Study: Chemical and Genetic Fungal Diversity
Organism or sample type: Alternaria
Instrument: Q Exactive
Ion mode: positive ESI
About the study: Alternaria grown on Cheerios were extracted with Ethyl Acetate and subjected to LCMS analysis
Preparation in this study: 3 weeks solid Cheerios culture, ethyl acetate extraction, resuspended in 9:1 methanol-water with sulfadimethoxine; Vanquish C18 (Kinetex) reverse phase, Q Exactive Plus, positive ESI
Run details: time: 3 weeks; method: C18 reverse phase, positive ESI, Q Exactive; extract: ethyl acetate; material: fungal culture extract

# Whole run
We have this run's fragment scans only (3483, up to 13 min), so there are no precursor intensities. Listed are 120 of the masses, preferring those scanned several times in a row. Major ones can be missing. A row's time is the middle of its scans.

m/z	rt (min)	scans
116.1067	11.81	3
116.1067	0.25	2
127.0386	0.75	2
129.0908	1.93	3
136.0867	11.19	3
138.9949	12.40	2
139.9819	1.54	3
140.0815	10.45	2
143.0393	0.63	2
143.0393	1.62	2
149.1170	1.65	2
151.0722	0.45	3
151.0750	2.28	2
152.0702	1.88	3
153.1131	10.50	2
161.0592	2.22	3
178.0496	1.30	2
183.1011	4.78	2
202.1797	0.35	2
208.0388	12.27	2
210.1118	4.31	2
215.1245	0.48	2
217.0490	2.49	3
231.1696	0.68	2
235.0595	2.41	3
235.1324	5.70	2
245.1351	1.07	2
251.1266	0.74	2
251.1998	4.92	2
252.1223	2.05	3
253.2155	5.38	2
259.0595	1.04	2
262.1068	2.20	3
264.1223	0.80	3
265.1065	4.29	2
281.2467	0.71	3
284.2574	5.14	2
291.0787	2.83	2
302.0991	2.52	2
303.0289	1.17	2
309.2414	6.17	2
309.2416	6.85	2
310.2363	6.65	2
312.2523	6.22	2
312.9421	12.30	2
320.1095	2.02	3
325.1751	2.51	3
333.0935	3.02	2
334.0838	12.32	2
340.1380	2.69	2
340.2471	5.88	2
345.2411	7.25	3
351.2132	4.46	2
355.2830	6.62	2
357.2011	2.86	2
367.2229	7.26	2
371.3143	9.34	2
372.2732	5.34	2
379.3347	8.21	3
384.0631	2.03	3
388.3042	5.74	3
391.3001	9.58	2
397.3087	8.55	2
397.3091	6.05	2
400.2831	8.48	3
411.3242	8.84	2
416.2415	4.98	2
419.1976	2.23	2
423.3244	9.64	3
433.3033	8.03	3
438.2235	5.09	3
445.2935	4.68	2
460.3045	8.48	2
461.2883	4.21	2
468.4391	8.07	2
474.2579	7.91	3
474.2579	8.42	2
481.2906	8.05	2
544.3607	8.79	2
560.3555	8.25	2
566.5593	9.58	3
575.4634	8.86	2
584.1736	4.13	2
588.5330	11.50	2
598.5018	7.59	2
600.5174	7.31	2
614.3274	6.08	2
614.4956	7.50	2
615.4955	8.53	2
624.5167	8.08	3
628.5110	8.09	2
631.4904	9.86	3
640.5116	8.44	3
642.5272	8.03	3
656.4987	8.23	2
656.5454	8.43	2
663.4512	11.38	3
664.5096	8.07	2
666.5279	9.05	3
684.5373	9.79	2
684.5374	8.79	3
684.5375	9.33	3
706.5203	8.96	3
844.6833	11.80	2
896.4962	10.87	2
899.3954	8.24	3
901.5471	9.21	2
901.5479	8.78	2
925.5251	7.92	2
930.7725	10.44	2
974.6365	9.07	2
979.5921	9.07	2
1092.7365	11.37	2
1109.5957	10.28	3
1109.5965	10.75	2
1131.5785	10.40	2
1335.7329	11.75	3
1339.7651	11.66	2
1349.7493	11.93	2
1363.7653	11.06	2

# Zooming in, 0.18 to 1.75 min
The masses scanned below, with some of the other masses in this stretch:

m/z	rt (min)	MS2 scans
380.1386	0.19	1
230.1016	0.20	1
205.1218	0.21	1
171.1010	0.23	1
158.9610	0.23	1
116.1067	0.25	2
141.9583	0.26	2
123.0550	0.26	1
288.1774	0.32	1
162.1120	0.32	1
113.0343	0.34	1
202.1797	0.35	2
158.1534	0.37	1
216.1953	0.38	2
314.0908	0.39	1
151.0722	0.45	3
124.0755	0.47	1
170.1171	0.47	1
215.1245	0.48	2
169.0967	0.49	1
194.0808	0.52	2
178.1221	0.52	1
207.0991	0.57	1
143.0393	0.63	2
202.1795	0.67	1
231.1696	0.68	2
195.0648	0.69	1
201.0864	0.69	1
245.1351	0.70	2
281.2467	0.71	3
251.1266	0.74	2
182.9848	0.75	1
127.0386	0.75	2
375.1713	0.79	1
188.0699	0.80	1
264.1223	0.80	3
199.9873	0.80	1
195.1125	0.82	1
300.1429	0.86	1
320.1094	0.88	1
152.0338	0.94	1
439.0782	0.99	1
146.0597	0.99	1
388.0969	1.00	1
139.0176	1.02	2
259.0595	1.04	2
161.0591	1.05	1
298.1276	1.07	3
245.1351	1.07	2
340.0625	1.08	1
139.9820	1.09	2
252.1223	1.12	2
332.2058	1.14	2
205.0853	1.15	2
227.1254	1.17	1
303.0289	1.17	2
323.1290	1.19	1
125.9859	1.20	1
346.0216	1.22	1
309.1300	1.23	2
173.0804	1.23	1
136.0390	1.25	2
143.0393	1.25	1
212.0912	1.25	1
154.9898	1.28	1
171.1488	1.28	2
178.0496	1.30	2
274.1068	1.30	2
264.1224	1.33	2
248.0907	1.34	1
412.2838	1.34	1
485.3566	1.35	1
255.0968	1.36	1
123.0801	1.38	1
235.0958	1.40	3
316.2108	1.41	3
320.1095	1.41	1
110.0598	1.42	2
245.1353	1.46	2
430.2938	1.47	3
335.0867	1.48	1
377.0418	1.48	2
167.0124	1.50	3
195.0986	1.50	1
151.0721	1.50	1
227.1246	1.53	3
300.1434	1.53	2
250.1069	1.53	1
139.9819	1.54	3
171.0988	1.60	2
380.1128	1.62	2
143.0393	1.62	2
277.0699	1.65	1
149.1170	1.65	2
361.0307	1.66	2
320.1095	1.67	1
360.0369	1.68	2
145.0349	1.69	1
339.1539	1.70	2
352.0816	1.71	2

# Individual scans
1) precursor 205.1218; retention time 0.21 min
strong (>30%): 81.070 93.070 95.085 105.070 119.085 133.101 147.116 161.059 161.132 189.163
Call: Precursor loses CO2 to 161.132. Fragments with one fitting formula: 161.132 C12H17+, 147.116 C11H15+, 133.101 C10H13+, 119.085 C9H11+, 105.070 C8H9+, 95.085 C7H11+, 93.070 C7H9+, 81.070 C6H9+. No formula scored well. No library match.

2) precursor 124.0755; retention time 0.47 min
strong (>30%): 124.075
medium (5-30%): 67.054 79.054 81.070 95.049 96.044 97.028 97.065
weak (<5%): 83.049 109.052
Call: Ion formula C7H10NO+; adduct and structure open.
Peak assignments: 67.054: C5H7+ loss of C2H3NO; 79.054: C6H7+ loss of CH3NO; 81.070: C6H9+ loss of HNCO; 83.049: C5H7O+ loss of C2H3N; 95.049: C6H7O+ loss of CH3N; 96.044: C5H6NO+ loss of C2H4; 97.065: C6H9O+ loss of HCN; 109.052: C6H7NO+•; 124.075: C7H10NO+ (precursor)

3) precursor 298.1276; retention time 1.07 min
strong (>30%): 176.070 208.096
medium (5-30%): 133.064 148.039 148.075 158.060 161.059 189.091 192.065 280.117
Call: [M+H]+ of C14H19NO6; best candidate, uncertain: Triticone E, CCC=C1C=CC(=O)C(O)C12C(=O)N(OC)C(C)(O)C2O.
Peak assignments: 133.064: C9H9O+ loss of C5H11NO5; 148.039: C8H6NO2+ loss of C6H14O4; 148.075: C9H10NO+ loss of C5H10O5; 158.060: C10H8NO+; 161.059: C10H9O2+ loss of C4H11NO4; 176.070: C10H10NO2+ loss of C4H10O4; 189.091: C12H13O2+ loss of C2H7NO4; 192.065: C10H10NO3+ loss of C4H10O3; 208.096: C11H14NO3+ loss of C3H6O3; 280.117: C14H18NO5+ loss of H2O
Possible structures for C14H19NO6 [M+H]+ (probability): Triticone E, CCC=C1C=CC(=O)C(O)C12C(=O)N(OC)C(C)(O)C2O: 0.53; other: 0.47

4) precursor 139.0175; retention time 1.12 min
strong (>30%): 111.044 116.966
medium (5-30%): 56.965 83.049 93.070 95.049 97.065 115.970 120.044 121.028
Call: No formula scored well. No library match.

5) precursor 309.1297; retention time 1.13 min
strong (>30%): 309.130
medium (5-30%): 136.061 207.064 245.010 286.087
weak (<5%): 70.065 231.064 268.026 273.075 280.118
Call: Fragments with one fitting formula: 136.061 C5H6N5+, 70.065 C4H8N+. No formula scored well. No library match.

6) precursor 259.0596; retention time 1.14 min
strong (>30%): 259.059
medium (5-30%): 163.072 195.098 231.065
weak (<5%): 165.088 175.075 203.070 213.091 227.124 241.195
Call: Ion formula C14H11O5+; adduct and structure open. A better scan would help confirm this.

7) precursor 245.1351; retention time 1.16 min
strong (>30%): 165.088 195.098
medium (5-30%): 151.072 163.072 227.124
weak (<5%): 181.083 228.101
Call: Tentative composition C8H17N6O3+.
Peak assignments: 163.072: C6H7N6+; 165.088: C6H9N6+; 195.098: C7H11N6O+; 227.124: C8H15N6O2+ loss of H2O

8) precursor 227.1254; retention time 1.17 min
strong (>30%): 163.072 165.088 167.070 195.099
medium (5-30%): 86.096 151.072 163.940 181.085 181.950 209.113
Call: Precursor loses CH4O to 195.099. Fragments with one fitting formula: 167.070 C9H11O3+, 86.096 C5H12N+. No formula scored well. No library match.

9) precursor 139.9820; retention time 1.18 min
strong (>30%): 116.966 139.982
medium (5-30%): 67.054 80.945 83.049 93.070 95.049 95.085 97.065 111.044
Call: No formula scored well. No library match.

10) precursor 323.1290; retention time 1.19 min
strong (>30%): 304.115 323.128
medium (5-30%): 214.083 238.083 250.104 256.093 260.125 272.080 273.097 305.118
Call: No formula scored well. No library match.

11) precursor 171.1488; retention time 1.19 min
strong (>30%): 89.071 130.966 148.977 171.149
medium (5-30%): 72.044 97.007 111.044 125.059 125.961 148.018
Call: Tentative composition C9H19N2O+. Much of the strong signal is not assigned to this ion.

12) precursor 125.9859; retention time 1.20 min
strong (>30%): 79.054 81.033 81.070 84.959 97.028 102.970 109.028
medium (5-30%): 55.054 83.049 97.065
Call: No formula scored well. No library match.

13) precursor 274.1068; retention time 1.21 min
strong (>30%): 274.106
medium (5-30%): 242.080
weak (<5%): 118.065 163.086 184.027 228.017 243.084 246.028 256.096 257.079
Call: Ion formula C15H16NO4+; adduct and structure open.
Peak assignments: 118.065: C8H8N+ loss of C7H8O4; 242.080: C14H12NO3+ loss of CH4O; 256.096: C15H14NO3+ loss of H2O; 257.079: C15H13O4+ loss of NH3; 274.106: C15H16NO4+ (precursor)
Possible structures for C15H15NO4 [M+H]+ (probability): COC1=C(C)C2C(=O)c3cc(OC)cc(O)c3C2N=C1: 0.07; Pyrenoline A, COC1CC(=O)c2c(cc3cc(C)ncc3c2O)C1O: 0.05; other: 0.88

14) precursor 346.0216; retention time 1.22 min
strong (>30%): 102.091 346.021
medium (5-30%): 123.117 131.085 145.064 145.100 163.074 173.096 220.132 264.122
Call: Fragments with one fitting formula: 145.100 C11H13+, 131.085 C10H11+, 123.117 C9H15+, 102.091 C5H12NO+. No formula scored well. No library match.

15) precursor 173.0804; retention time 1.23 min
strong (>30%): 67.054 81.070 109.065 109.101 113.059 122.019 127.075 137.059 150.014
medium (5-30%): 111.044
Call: Precursor loses 2 H2O to 137.059, CH2O2 to 127.075, C2H4O2 to 113.059, CH2O2 + H2O to 109.065. Fragments with one fitting formula: 127.075 C7H11O2+, 113.059 C6H9O2+, 111.044 C6H7O2+, 109.065 C7H9O+, 81.070 C6H9+, 67.054 C5H7+. No formula scored well. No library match.

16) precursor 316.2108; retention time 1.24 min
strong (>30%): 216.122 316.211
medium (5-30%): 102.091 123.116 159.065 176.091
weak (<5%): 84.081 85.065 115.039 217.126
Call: [M+H]+ of C16H29NO5; best candidate, uncertain: COC(=O)CCC(=O)OCCN1C(C)(C)CC(O)CC1(C)C.
Peak assignments: 85.065: C5H9O+; 102.091: C5H12NO+; 115.039: C5H7O3+; 123.116: C9H15+ loss of C7H15NO5; 159.065: C7H11O4+ loss of C9H19NO; 176.091: C7H14NO4+ loss of C9H16O; 216.122: C10H18NO4+ loss of C6H12O; 316.211: C16H30NO5+ (precursor)
Possible structures for C16H29NO5 [M+H]+ (probability): COC(=O)CCC(=O)OCCN1C(C)(C)CC(O)CC1(C)C: 0.66; C=C(CC(=O)OC)OOCCN1C(C)(C)CC(O)CC1(C)C: 0.06; COC(=O)CCC(=O)OCCN1C(C)(C)CCC(O)C1(C)C: 0.03; other: 0.25

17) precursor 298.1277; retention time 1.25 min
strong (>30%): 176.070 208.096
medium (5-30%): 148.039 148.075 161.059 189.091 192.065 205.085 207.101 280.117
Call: [M+H]+ of C14H19NO6; best candidate, uncertain: Triticone E, CCC=C1C=CC(=O)C(O)C12C(=O)N(OC)C(C)(O)C2O.
Peak assignments: 148.039: C8H6NO2+ loss of C6H14O4; 148.075: C9H10NO+ loss of C5H10O5; 161.059: C10H9O2+ loss of C4H11NO4; 176.070: C10H10NO2+ loss of C4H10O4; 189.091: C12H13O2+ loss of C2H7NO4; 192.065: C10H10NO3+ loss of C4H10O3; 205.085: C12H13O3+ loss of C2H7NO3; 207.101: C12H15O3+ loss of C2H5NO3; 208.096: C11H14NO3+ loss of C3H6O3; 280.117: C14H18NO5+ loss of H2O
Possible structures for C14H19NO6 [M+H]+ (probability): Triticone E, CCC=C1C=CC(=O)C(O)C12C(=O)N(OC)C(C)(O)C2O: 0.53; other: 0.47

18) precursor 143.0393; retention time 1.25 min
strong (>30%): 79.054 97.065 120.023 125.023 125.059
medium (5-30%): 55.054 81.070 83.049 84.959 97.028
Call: Fragments with one fitting formula: 97.065 C6H9O+, 83.049 C5H7O+, 81.070 C6H9+, 79.054 C6H7+. No formula scored well. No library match.

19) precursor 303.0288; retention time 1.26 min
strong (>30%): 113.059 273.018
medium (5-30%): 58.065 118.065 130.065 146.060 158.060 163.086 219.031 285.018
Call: Ion C12H13Cl2N2O3+, likely [M+H]+ of C12H12Cl2N2O3; structure open.
Peak assignments: 58.065: C3H8N+; 113.059: C6H9O2+ loss of C6H4Cl2N2O; 118.065: C8H8N+ loss of C4H5Cl2NO3; 130.065: C9H8N+ loss of C3H5Cl2NO3; 146.060: C9H8NO+ loss of C3H5Cl2NO2; 158.060: C10H8NO+ loss of C2H5Cl2NO2; 163.086: C9H11N2O+ loss of C3H2Cl2O2; 219.031: C11H8ClN2O+; 273.018: C11H11Cl2N2O2+ loss of CH2O; 285.018: C12H11Cl2N2O2+ loss of H2O

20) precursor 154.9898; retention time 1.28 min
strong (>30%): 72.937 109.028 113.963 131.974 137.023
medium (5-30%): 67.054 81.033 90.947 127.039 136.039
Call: Probably not a sample metabolite as such: iron adduct ion, FeC4H7N2O+.

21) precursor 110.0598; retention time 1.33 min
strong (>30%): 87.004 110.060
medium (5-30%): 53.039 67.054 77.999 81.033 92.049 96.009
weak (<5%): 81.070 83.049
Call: Ion C6H8NO+, likely [M+H]+ of C6H7NO; structure open. Much of the strong signal is not assigned to this ion.

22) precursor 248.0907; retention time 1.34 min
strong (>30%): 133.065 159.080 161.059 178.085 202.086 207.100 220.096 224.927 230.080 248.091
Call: Ion formula C13H14NO4+; adduct and structure open.
Peak assignments: 133.065: C9H9O+ loss of C4H5NO3; 159.080: C11H11O+ loss of C2H3NO3; 161.059: C10H9O2+ loss of C3H5NO2; 178.085: C10H12NO2+ loss of C3H2O2; 202.086: C12H12NO2+ loss of CH2O2; 220.096: C12H14NO3+ loss of CO; 230.080: C13H12NO3+ loss of H2O; 248.091: C13H14NO4+ (precursor)

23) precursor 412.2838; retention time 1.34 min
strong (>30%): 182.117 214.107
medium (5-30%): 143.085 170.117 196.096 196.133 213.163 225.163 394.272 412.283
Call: Ion formula C26H38NO3+; adduct and structure open. Class: Prenol lipids.
Peak assignments: 143.085: C11H11+; 170.117: C9H16NO2+; 182.117: C10H16NO2+; 196.096: C10H14NO3+; 196.133: C11H18NO2+; 213.163: C16H21+ loss of C10H17NO3; 225.163: C17H21+ loss of C9H17NO3; 394.272: C26H36NO2+ loss of H2O; 412.283: C26H38NO3+ (precursor)

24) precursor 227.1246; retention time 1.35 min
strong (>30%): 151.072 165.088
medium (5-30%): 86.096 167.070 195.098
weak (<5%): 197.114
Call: Tentative composition C10H20NaO4+. The call may need more than this one scan.
Peak assignments: 151.072: C7H12NaO2+ loss of C3H8O2; 165.088: C8H14NaO2+ loss of C2H6O2; 195.098: C9H16NaO3+ loss of CH4O; 197.114: C9H18NaO3+ loss of CH2O

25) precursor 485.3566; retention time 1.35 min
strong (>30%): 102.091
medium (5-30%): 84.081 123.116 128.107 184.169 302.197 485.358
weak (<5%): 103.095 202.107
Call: Likely CC1(C)CC(OC(=O)CCC(=O)OC2CC(C)(C)N(CCO)C(C)(C)C2)CC(C)(C)N1CCO (C26H48N2O6, [M+H]+). Class: Piperidines.
Peak assignments: 84.081: C5H10N+ tetrahydropyridinium (piperidine type); 102.091: C5H12NO+; 123.116: C9H15+; 128.107: C7H14NO+; 184.169: C11H22NO+ (*C1CC(C)(C)N(CCO)C(C)(C)C1); 485.358: C26H49N2O6+ (precursor)
Possible structures for C26H48N2O6 [M+H]+ (probability): CC1(C)CC(OC(=O)CCC(=O)OC2CC(C)(C)N(CCO)C(C)(C)C2)CC(C)(C)N1CCO: 0.72; CCON1C(C)(C)CC(OC(=O)CCC(=O)OC2CC(C)(C)N(OCC)C(C)(C)C2)CC1(C)C: 0.04; other: 0.24

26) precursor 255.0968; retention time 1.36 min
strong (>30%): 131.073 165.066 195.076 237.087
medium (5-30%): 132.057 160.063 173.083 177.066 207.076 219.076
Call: Ion formula C11H15N2O5+; adduct and structure open. Class: Benzene and substituted derivatives.
Peak assignments: 131.073: C9H9N+•; 165.066: C8H9N2O2+ loss of C3H6O3; 177.066: C9H9N2O2+ loss of C2H6O3; 195.076: C9H11N2O3+ loss of C2H4O2; 207.076: C10H11N2O3+ loss of CH4O2; 219.076: C11H11N2O3+ loss of 2 H2O; 237.087: C11H13N2O4+ loss of H2O

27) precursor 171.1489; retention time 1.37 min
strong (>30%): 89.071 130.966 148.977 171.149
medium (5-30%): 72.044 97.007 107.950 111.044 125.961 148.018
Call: Ion formula C9H19N2O+; adduct and structure open. A better scan would help confirm this. Much of the strong signal is not assigned to this ion.

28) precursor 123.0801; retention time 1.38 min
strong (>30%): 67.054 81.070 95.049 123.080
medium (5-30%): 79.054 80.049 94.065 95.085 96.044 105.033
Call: Ion formula C8H11O+; adduct and structure open. May be an in-source fragment.
Peak assignments: 67.054: C5H7+ loss of C3H4O; 79.054: C6H7+ loss of C2H4O; 81.070: C6H9+ loss of C2H2O; 95.049: C6H7O+ loss of C2H4; 95.085: C7H11+ loss of CO; 123.080: C8H11O+ (precursor)

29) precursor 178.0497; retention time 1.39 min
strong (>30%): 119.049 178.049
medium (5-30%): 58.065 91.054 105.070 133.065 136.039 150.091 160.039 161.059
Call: Ion C9H8NO3+, likely [M+H]+ of C9H7NO3; structure open. A better scan would help confirm this.
Peak assignments: 91.054: C7H7+ loss of C2HNO3; 119.049: C8H7O+ loss of CHNO2; 136.039: C7H6NO2+ loss of C2H2O; 160.039: C9H6NO2+ loss of H2O; 178.049: C9H8NO3+ (precursor)
Possible structures for C9H7NO3 [M+H]+ (probability): 4,6-dihydroxy-1H-quinolin-2-one, O=c1cc(O)c2cc(O)ccc2[nH]1: 0.11; other: 0.89

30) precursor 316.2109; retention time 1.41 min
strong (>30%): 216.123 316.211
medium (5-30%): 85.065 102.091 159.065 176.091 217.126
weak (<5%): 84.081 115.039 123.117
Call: [M+H]+ of C16H29NO5; best candidate, uncertain: COC(=O)CCC(=O)OCCN1C(C)(C)CC(O)CC1(C)C.
Peak assignments: 85.065: C5H9O+; 102.091: C5H12NO+; 115.039: C5H7O3+; 123.117: C9H15+ loss of C7H15NO5; 159.065: C7H11O4+ loss of C9H19NO; 176.091: C7H14NO4+ loss of C9H16O; 216.123: C10H18NO4+ loss of C6H12O; 316.211: C16H30NO5+ (precursor)
Possible structures for C16H29NO5 [M+H]+ (probability): COC(=O)CCC(=O)OCCN1C(C)(C)CC(O)CC1(C)C: 0.66; C=C(CC(=O)OC)OOCCN1C(C)(C)CC(O)CC1(C)C: 0.06; COC(=O)CCC(=O)OCCN1C(C)(C)CCC(O)C1(C)C: 0.03; other: 0.25

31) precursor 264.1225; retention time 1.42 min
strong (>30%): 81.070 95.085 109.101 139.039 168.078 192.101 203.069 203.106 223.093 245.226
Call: Ion formula C14H18NO4+; adduct and structure open. A better scan would help confirm this.
Peak assignments: 81.070: C6H9+ loss of C8H9NO4; 95.085: C7H11+ loss of C7H7NO4; 109.101: C8H13+ loss of C6H5NO4; 139.039: C7H7O3+ loss of C7H11NO; 168.078: C9H12O3+•; 192.101: C11H14NO2+ loss of C3H4O2; 203.069: C12H11O3+ loss of C2H7NO; 203.106: C13H15O2+ loss of CH3NO2

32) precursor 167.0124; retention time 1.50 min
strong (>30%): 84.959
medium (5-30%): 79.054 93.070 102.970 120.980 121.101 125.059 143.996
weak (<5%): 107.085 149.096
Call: Probably not a sample metabolite as such: calcium adduct ion, CaC5H7N2O2+. A better scan would help confirm this.

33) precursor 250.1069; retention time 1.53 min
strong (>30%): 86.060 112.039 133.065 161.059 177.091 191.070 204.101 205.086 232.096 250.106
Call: Ion formula C13H16NO4+; adduct and structure open.
Peak assignments: 86.060: C4H8NO+ loss of C9H8O3; 112.039: C5H6NO2+ loss of C8H10O2; 133.065: C9H9O+ loss of C4H7NO3; 161.059: C10H9O2+ loss of C3H7NO2; 177.091: C11H13O2+ loss of C2H3NO2; 191.070: C11H11O3+ loss of C2H5NO; 204.101: C12H14NO2+ loss of CH2O2; 205.086: C12H13O3+ loss of CH3NO; 232.096: C13H14NO3+ loss of H2O; 250.106: C13H16NO4+ (precursor)

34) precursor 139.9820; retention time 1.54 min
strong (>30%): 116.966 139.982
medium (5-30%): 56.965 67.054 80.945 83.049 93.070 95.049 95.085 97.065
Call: No formula scored well. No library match.

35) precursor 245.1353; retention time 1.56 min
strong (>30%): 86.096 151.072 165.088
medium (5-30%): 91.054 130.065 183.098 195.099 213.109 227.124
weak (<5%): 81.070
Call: Tentative composition C8H17N6O3+.
Peak assignments: 86.096: C5H12N+ loss of C3H5N5O3; 165.088: C6H9N6+; 183.098: C6H11N6O+ loss of C2H6O2; 195.099: C7H11N6O+; 213.109: C7H13N6O2+ loss of CH4O; 227.124: C8H15N6O2+ loss of H2O

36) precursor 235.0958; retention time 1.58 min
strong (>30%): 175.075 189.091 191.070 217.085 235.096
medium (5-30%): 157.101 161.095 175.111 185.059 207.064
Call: Ion formula C13H15O4+; adduct and structure open.
Peak assignments: 157.101: C12H13+ loss of CH2O4; 161.095: C11H13O+ loss of C2H2O3; 175.075: C11H11O2+ loss of C2H4O2; 185.059: C12H9O2+; 189.091: C12H13O2+ loss of CH2O2; 191.070: C11H11O3+ loss of C2H4O; 207.064: C11H11O4+ loss of C2H4; 217.085: C13H13O3+ loss of H2O; 235.096: C13H15O4+ (precursor)

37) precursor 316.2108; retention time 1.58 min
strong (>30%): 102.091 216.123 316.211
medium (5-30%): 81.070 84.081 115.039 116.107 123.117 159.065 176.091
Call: [M+H]+ of C16H29NO5; best candidate, uncertain: COC(=O)CCC(=O)OCCN1C(C)(C)CC(O)CC1(C)C. Class: Fatty Acyls.
Peak assignments: 81.070: C6H9+; 84.081: C5H10N+; 102.091: C5H12NO+; 115.039: C5H7O3+; 116.107: C6H14NO+; 123.117: C9H15+ loss of C7H15NO5; 159.065: C7H11O4+ loss of C9H19NO; 176.091: C7H14NO4+ loss of C9H16O; 216.123: C10H18NO4+ loss of C6H12O; 316.211: C16H30NO5+ (precursor)
Possible structures for C16H29NO5 [M+H]+ (probability): COC(=O)CCC(=O)OCCN1C(C)(C)CC(O)CC1(C)C: 0.61; C=C(CC(=O)OC)OOCCN1C(C)(C)CC(O)CC1(C)C: 0.07; COC(=O)CCC(=O)OCCN1C(C)(C)CCC(O)C1(C)C: 0.05; other: 0.27

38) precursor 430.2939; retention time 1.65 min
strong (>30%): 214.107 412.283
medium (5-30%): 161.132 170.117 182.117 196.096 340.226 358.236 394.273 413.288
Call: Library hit: O=C(c1c(O)c(C(C)CC)n(C)c1O)C1C2C(C)CC(C)CC2C=CC1C1(C)OC1C; C26H39NO4; [M+H]+.
Peak assignments: 161.132: C12H17+; 170.117: C9H16NO2+ (*c1c(O)c(C(C)CC)n(C)c1O); 182.117: C10H16NO2+; 196.096: C10H14NO3+ (*C(=O)c1c(O)c(C(C)CC)n(C)c1O); 214.107: C10H16NO4+; 340.226: C22H30NO2+ loss of C4H10O2; 358.236: C22H32NO3+ (*C1C=CC2CC(C)CC(C)C2C1C(=O)c1c(O)c(C(C)CC)n(C)c1O); 394.273: C26H36NO2+ loss of 2 H2O; 412.283: C26H38NO3+ loss of H2O

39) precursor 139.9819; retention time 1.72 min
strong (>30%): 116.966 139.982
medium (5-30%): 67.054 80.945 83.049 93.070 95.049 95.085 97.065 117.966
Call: No formula scored well. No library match.

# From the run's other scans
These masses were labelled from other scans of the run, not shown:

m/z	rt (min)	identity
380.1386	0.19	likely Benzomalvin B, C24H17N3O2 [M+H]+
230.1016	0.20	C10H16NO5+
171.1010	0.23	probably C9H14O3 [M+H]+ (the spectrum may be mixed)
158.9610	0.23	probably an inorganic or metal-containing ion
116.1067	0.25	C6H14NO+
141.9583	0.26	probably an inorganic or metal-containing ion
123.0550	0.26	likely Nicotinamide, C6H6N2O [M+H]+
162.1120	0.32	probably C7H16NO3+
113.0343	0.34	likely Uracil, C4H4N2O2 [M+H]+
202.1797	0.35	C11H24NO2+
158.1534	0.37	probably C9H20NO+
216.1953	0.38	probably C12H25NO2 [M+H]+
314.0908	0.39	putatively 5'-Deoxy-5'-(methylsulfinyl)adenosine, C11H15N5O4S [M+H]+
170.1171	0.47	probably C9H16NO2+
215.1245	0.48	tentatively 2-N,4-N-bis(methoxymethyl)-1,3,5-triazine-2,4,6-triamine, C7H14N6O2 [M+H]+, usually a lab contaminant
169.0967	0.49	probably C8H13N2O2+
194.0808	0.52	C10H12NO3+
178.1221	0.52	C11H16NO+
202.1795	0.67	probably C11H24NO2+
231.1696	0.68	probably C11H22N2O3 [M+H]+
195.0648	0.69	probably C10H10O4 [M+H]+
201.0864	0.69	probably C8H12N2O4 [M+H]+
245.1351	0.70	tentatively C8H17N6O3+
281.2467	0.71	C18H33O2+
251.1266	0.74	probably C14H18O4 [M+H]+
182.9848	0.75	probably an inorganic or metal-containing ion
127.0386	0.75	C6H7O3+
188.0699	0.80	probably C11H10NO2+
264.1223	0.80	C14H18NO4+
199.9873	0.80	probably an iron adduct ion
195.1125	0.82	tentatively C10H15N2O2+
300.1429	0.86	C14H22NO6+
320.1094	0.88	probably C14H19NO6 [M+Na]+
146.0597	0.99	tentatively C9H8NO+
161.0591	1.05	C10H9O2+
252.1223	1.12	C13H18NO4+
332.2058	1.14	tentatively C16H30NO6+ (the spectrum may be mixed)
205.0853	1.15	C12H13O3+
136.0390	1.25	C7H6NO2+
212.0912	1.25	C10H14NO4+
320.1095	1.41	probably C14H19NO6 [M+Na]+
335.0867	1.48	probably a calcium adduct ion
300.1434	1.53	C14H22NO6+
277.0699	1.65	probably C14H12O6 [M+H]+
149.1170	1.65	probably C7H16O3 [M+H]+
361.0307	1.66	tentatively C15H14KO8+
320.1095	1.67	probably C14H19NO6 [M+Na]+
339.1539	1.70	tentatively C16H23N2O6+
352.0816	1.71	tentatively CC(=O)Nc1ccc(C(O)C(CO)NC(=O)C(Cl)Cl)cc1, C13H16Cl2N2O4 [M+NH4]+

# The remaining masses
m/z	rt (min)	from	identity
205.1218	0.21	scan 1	unknown
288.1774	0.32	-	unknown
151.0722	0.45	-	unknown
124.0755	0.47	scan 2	C7H10NO+
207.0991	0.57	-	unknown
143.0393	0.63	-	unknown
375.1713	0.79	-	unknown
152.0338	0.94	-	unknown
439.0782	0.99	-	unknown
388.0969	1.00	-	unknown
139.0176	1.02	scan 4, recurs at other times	unknown (perhaps background, or a peak's tail)
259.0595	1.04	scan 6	probably C14H11O5+
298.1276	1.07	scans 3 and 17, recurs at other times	tentatively Triticone E, C14H19NO6 [M+H]+ (perhaps background, or a peak's tail)
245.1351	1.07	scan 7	tentatively C8H17N6O3+
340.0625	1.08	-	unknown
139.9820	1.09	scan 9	unknown
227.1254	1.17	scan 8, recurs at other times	unknown (perhaps background, or a peak's tail)
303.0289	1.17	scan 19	probably C12H12Cl2N2O3 [M+H]+
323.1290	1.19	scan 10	unknown
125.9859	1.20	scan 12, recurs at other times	unknown (perhaps background, or a peak's tail)
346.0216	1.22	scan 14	unknown
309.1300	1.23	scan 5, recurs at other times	unknown (perhaps background, or a peak's tail)
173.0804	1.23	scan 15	unknown
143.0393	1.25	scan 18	unknown
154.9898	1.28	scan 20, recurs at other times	probably an iron adduct ion (perhaps background, or a peak's tail)
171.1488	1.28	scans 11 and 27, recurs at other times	tentatively C9H19N2O+ (the spectrum may be mixed) (perhaps background, or a peak's tail)
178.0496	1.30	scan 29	probably C9H7NO3 [M+H]+
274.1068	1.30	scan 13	C15H16NO4+
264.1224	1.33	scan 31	probably C14H18NO4+
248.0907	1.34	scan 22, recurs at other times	C13H14NO4+ (perhaps background, or a peak's tail)
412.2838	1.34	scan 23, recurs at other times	C26H38NO3+ (perhaps background, or a peak's tail)
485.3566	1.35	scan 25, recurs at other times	likely CC1(C)CC(OC(=O)CCC(=O)OC2CC(C)(C)N(CCO)C(C)(C)C2)CC(C)(C)N1CCO, C26H48N2O6 [M+H]+, usually a lab contaminant (perhaps background, or a peak's tail)
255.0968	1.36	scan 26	C11H15N2O5+
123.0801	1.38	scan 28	C8H11O+
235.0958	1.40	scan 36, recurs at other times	C13H15O4+ (perhaps background, or a peak's tail)
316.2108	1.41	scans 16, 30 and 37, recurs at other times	tentatively COC(=O)CCC(=O)OCCN1C(C)(C)CC(O)CC1(C)C, C16H29NO5 [M+H]+, usually a lab contaminant (perhaps background, or a peak's tail)
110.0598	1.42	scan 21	probably C6H7NO [M+H]+ (the spectrum may be mixed)
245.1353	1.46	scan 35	tentatively C8H17N6O3+
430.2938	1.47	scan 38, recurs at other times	putatively CCC(C)c1c(O)c(C(=O)C2C3C(C)CC(C)CC3C=CC2C2(C)OC2C)c(O)n1C, C26H39NO4 [M+H]+ (perhaps background, or a peak's tail)
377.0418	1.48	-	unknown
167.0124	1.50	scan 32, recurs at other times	probably a calcium adduct ion (perhaps background, or a peak's tail)
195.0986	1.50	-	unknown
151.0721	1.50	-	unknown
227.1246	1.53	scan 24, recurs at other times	tentatively C10H20NaO4+ (perhaps background, or a peak's tail)
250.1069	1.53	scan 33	C13H16NO4+
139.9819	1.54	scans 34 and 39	unknown
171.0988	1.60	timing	probably [M+Na]+ of the molecule that gives 149.1170 (C7H16O3)
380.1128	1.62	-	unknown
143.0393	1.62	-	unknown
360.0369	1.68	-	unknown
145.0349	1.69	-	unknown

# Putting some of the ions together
- At 1.65 min, 2 masses probably come from one molecule, C7H16O3: 149.1170 [M+H]+ and 171.0988 [M+Na]+.